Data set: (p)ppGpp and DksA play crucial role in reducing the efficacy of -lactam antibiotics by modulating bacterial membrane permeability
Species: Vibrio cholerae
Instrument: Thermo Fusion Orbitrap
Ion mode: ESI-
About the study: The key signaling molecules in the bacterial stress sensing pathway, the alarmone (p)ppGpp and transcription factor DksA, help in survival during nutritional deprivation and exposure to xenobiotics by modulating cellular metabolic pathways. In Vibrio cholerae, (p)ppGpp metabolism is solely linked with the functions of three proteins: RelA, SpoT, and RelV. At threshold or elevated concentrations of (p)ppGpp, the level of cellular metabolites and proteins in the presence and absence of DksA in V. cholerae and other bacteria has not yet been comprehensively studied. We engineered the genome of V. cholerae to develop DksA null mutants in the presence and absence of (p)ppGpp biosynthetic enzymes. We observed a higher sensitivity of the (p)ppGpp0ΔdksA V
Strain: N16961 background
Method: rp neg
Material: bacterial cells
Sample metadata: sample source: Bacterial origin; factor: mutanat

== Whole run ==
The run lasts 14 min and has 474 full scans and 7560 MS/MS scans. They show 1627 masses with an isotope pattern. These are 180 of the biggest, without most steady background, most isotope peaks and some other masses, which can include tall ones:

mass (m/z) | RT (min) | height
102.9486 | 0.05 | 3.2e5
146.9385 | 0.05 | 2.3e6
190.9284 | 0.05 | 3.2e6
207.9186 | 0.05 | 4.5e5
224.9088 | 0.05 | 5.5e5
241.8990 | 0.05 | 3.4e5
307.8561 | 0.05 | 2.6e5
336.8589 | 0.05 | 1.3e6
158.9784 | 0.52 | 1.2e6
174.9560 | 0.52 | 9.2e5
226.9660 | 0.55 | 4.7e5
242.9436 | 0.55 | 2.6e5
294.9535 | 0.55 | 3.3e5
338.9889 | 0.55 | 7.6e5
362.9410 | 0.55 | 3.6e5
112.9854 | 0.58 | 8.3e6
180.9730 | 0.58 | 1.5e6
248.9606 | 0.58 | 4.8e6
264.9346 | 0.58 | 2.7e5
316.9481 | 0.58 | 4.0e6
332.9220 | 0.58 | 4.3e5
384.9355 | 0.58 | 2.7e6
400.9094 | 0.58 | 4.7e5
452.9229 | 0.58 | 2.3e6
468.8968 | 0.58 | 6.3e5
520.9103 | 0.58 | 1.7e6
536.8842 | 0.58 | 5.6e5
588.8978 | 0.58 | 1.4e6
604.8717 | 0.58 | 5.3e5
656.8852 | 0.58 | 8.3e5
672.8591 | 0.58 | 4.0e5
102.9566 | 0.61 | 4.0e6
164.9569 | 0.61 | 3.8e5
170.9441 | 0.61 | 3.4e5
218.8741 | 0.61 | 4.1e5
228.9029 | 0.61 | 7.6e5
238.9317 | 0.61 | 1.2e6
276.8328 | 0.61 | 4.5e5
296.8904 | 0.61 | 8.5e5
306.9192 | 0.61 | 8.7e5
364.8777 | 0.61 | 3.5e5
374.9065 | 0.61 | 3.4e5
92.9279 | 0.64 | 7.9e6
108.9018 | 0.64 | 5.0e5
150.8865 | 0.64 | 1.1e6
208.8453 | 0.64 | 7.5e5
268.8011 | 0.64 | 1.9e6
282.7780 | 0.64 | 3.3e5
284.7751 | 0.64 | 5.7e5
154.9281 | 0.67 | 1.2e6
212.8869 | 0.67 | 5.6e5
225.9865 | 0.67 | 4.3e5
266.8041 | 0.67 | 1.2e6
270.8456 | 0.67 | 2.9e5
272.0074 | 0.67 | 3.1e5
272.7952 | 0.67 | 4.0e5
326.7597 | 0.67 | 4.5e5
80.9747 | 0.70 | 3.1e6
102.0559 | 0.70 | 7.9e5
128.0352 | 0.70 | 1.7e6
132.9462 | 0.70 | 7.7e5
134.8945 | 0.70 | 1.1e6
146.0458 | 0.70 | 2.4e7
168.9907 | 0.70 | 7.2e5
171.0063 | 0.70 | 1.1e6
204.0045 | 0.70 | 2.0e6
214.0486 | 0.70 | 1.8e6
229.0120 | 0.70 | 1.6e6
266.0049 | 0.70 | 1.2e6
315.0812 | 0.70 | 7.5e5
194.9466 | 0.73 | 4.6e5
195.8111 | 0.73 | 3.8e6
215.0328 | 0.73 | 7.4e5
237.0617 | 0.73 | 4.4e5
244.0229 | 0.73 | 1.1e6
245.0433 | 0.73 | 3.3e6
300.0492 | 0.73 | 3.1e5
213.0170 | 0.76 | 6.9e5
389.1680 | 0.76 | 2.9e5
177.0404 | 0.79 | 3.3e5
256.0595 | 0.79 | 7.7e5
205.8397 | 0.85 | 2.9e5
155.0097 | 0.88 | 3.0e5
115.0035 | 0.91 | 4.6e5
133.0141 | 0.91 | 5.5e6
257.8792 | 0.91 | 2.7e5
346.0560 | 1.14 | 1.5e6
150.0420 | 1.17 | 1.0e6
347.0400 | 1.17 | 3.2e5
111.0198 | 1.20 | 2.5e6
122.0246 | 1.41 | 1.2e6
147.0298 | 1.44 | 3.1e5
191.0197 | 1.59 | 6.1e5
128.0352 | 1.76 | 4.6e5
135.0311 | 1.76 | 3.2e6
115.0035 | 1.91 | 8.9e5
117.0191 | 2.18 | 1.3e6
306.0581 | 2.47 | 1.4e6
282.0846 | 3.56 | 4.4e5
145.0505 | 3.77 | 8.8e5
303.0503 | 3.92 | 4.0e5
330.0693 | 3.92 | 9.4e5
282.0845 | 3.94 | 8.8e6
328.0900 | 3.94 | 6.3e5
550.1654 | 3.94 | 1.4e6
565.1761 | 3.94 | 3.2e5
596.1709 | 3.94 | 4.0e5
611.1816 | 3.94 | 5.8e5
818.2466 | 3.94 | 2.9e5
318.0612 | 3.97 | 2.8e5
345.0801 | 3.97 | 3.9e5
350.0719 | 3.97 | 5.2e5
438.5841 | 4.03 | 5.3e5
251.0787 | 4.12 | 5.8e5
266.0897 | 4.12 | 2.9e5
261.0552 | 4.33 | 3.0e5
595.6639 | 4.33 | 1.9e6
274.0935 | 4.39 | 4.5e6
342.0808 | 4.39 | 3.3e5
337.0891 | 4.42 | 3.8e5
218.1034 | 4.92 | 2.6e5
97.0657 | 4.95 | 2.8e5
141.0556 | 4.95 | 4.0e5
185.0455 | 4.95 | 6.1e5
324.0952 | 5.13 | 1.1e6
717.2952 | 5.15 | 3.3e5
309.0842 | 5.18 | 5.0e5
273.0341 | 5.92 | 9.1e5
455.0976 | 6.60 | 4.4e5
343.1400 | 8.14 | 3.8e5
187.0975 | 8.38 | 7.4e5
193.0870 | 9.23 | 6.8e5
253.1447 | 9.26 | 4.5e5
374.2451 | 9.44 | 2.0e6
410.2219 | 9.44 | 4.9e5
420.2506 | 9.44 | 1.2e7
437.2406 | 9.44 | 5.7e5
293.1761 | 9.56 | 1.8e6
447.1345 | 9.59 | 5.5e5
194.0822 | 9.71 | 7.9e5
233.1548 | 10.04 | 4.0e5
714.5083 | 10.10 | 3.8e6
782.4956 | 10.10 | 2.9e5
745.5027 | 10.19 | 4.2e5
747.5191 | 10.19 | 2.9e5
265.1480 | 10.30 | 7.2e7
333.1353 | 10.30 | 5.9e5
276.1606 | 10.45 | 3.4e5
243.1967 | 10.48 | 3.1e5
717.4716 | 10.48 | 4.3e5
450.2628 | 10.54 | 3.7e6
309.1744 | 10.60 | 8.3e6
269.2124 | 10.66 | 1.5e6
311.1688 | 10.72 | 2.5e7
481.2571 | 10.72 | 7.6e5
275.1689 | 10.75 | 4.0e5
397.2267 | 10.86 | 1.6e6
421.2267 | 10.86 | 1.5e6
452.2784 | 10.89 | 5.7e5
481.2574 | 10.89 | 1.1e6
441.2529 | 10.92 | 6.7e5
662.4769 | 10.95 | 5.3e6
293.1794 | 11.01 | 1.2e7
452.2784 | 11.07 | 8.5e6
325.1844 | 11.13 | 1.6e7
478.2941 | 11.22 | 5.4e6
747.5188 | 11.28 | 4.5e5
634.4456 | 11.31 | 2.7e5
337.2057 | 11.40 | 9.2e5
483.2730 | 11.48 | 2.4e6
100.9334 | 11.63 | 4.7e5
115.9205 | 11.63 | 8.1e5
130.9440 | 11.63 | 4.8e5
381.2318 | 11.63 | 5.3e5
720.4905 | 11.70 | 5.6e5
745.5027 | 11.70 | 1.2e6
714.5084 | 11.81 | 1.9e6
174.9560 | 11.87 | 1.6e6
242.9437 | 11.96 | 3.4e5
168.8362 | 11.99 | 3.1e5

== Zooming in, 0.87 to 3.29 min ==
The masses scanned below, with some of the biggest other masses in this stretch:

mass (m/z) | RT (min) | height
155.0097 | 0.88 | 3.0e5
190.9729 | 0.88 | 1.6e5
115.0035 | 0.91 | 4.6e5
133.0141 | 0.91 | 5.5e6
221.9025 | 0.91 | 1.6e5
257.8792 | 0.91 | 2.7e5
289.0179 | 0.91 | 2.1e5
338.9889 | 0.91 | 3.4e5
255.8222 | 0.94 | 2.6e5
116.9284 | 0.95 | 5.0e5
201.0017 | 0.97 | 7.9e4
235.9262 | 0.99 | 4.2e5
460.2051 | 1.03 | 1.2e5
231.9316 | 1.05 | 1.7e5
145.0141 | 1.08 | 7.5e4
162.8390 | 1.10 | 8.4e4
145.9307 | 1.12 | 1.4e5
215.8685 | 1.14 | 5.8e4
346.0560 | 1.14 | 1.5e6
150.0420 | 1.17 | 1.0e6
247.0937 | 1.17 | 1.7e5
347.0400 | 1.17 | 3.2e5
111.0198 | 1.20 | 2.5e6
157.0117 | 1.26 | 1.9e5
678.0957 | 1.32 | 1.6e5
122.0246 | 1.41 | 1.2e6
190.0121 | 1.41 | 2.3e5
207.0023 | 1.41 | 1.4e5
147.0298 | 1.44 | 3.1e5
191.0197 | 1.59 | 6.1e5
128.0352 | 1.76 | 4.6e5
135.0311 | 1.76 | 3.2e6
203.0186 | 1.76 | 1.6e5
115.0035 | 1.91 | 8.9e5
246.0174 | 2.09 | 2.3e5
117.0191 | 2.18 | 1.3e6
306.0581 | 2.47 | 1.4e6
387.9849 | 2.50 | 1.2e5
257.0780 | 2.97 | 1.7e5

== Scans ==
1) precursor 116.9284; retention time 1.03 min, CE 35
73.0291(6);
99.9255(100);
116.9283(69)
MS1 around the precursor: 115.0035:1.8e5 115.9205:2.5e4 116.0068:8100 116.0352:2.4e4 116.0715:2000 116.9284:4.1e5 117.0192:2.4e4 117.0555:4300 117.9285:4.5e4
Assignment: Likely inorganic or metal-containing ion. Confidence 0.65.

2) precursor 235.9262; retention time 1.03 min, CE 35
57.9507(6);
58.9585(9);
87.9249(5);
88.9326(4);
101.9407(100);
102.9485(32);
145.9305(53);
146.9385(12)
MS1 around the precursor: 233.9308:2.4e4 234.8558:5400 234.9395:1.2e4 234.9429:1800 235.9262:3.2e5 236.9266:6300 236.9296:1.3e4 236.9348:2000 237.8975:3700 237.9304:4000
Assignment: Likely inorganic or metal-containing ion. Confidence 0.80.

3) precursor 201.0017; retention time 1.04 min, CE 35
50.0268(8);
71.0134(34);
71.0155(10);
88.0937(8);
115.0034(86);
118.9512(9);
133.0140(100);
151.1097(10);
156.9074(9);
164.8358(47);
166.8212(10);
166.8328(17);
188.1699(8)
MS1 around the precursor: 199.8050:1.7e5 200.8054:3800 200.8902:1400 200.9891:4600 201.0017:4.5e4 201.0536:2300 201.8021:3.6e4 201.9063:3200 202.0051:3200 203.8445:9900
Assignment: [M-H+HCOONa]- of C4H6O5, probably Malic acid, O=C(O)CC(O)C(=O)O. This ion alone may not settle the call. Confidence 0.77.
Assigned peaks:
  133.0140 C4H5O5- (loss of CHNaO2)
  115.0034 C4H3O4- (loss of CH3NaO3)
  71.0134 C3H3O2-

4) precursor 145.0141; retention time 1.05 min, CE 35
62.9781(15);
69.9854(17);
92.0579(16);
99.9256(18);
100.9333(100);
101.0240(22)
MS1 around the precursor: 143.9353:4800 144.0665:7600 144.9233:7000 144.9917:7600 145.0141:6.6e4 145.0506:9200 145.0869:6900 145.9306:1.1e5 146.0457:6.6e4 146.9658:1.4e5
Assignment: Composition C5H5O5-; not identified further. Some main peaks are unassigned, so the spectrum may be mixed.

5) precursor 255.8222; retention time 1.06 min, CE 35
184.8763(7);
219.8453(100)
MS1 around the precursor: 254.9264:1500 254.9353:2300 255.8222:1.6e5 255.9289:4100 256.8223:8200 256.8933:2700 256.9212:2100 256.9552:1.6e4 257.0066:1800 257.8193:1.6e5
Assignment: Likely inorganic or metal-containing ion. Confidence 0.80.

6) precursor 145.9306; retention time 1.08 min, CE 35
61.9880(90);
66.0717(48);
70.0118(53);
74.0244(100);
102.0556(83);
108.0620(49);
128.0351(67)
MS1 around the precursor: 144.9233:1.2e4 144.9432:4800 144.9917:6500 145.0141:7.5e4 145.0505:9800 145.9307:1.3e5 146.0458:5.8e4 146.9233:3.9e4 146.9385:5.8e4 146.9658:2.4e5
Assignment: Likely inorganic or metal-containing ion. This scan alone may not settle the call. Confidence 0.78.

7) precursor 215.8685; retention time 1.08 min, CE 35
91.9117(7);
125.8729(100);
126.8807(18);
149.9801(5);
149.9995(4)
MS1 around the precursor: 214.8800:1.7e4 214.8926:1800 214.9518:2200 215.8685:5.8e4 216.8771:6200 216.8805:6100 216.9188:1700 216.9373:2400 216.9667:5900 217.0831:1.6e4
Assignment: Likely inorganic or metal-containing ion. Confidence 0.80.

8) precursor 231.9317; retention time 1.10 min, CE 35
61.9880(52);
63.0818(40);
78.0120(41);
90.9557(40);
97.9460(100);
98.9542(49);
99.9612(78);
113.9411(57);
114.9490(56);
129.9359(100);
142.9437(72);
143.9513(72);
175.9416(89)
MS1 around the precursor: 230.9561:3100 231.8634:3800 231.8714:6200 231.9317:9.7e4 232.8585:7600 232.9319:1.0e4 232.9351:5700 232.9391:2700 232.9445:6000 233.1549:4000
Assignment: Likely inorganic or metal-containing ion. Confidence 0.65.

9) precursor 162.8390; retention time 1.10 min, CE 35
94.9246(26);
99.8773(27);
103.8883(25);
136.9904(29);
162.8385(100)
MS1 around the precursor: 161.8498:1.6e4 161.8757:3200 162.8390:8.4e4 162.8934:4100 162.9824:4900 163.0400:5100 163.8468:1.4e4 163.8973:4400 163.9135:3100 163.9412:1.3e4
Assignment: Likely inorganic or metal-containing ion. Confidence 0.65.

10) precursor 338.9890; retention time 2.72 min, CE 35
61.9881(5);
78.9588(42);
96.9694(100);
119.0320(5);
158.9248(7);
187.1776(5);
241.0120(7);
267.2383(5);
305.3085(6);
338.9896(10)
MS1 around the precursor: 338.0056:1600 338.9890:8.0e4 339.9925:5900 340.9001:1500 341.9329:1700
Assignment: C6H13O12P2-; most likely C6H14O12P2 as [M-H]-. No structure assigned. Confidence 0.98. Likely class: Organooxygen compounds.
Assigned peaks:
  338.9896 C6H13O12P2- (precursor)
  241.0120 C6H10O8P- (loss of H3PO4)
  96.9694 H2O4P-
  78.9588 O3P-

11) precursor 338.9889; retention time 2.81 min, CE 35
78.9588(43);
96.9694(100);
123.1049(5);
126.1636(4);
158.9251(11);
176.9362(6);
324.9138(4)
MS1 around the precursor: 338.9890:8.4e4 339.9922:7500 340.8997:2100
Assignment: C6H13O12P2-; most likely C6H14O12P2 as [M-H]-. No structure assigned. Confidence 0.98. Likely class: Organooxygen compounds.
Assigned peaks:
  96.9694 H2O4P-
  78.9588 O3P-

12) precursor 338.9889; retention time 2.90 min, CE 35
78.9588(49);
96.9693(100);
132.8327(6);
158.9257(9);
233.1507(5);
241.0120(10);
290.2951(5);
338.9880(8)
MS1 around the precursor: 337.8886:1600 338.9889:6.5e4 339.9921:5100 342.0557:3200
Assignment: C6H13O12P2-; most likely C6H14O12P2 as [M-H]-. No structure assigned. Confidence 0.99. Likely class: Organooxygen compounds.
Assigned peaks:
  338.9880 C6H13O12P2- (precursor)
  241.0120 C6H10O8P- (loss of H3PO4)
  96.9693 H2O4P-
  78.9588 O3P-

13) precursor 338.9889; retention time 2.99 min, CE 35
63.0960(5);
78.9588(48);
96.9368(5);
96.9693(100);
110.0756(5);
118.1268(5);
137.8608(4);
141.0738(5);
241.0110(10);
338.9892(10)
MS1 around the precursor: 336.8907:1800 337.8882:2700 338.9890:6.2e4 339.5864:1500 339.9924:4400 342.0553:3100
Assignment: C6H13O12P2-; most likely C6H14O12P2 as [M-H]-. No structure assigned. Confidence 0.97. Likely class: Organooxygen compounds.
Assigned peaks:
  338.9892 C6H13O12P2- (precursor)
  241.0110 C6H10O8P- (loss of H3PO4)
  96.9693 H2O4P-
  78.9588 O3P-

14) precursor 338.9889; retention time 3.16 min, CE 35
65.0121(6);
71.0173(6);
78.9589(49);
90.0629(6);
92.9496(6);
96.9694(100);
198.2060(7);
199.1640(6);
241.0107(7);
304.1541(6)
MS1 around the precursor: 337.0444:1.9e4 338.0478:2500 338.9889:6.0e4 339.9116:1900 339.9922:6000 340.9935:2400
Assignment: C6H13O12P2-; most likely C6H14O12P2 as [M-H]-. No structure assigned. Confidence 0.96. Likely class: Organooxygen compounds.
Assigned peaks:
  241.0107 C6H10O8P- (loss of H3PO4)
  96.9694 H2O4P-
  78.9589 O3P-

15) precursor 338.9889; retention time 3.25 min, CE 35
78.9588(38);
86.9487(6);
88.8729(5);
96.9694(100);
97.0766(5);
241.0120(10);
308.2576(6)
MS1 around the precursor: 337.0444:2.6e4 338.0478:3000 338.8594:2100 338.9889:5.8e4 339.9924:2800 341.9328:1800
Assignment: C6H13O12P2-; most likely C6H14O12P2 as [M-H]-. No structure assigned. Confidence 0.97. Likely class: Organooxygen compounds.
Assigned peaks:
  241.0120 C6H10O8P- (loss of H3PO4)
  96.9694 H2O4P-
  78.9588 O3P-

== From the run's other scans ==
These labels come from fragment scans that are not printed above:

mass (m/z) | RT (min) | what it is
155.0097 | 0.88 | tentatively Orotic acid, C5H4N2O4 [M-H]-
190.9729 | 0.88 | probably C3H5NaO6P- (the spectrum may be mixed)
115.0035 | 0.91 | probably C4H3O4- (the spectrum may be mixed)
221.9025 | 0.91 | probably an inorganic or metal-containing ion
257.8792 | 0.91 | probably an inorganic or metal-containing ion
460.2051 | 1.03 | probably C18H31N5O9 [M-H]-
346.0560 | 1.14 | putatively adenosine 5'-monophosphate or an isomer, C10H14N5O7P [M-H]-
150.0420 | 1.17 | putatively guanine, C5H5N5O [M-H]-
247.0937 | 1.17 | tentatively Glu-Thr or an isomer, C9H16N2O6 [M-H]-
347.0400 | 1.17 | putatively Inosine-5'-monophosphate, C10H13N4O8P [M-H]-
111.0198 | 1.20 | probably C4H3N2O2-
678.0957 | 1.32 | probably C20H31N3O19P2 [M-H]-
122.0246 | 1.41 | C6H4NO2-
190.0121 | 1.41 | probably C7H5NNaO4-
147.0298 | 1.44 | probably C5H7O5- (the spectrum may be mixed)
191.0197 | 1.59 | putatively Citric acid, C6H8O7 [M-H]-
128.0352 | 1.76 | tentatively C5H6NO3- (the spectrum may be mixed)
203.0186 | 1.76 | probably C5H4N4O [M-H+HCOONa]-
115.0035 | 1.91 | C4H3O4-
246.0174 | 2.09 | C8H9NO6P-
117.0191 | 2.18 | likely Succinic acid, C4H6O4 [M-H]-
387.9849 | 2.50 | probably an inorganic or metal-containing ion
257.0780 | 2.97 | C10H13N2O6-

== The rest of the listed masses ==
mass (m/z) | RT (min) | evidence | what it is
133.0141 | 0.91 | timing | probably [M-H]- of the molecule that gives 201.0017 (likely Malic acid)
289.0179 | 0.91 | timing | probably [2M+Na-2H]- of the molecule that gives 201.0017 (likely Malic acid)
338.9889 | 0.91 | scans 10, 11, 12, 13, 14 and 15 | probably C6H14O12P2 [M-H]-
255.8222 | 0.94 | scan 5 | probably an inorganic or metal-containing ion
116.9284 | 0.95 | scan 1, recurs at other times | probably an inorganic or metal-containing ion (perhaps background, or a peak's tail)
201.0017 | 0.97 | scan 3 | likely Malic acid, C4H6O5 [M-H+HCOONa]-
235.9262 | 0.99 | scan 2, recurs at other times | probably an inorganic or metal-containing ion (perhaps background, or a peak's tail)
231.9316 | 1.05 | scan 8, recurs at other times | probably an inorganic or metal-containing ion (perhaps background, or a peak's tail)
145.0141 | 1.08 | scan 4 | probably C5H5O5- (the spectrum may be mixed)
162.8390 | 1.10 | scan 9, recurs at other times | probably an inorganic or metal-containing ion (perhaps background, or a peak's tail)
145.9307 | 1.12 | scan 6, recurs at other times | probably an inorganic or metal-containing ion (perhaps background, or a peak's tail)
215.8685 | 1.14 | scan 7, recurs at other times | probably an inorganic or metal-containing ion (perhaps background, or a peak's tail)
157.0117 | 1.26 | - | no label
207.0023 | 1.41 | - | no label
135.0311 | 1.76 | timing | probably [M-H]- of the molecule that gives 203.0186 (C5H4N4O)
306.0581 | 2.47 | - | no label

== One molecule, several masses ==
- At 0.97 min, 3 masses probably come from one molecule, likely Malic acid (C4H6O5): 201.0017 [M-H+HCOONa]-, 133.0141 [M-H]- and 289.0179 [2M+Na-2H]-.
- At 1.76 min, 2 masses probably come from one molecule, C5H4N4O: 203.0186 [M-H+HCOONa]- and 135.0311 [M-H]-.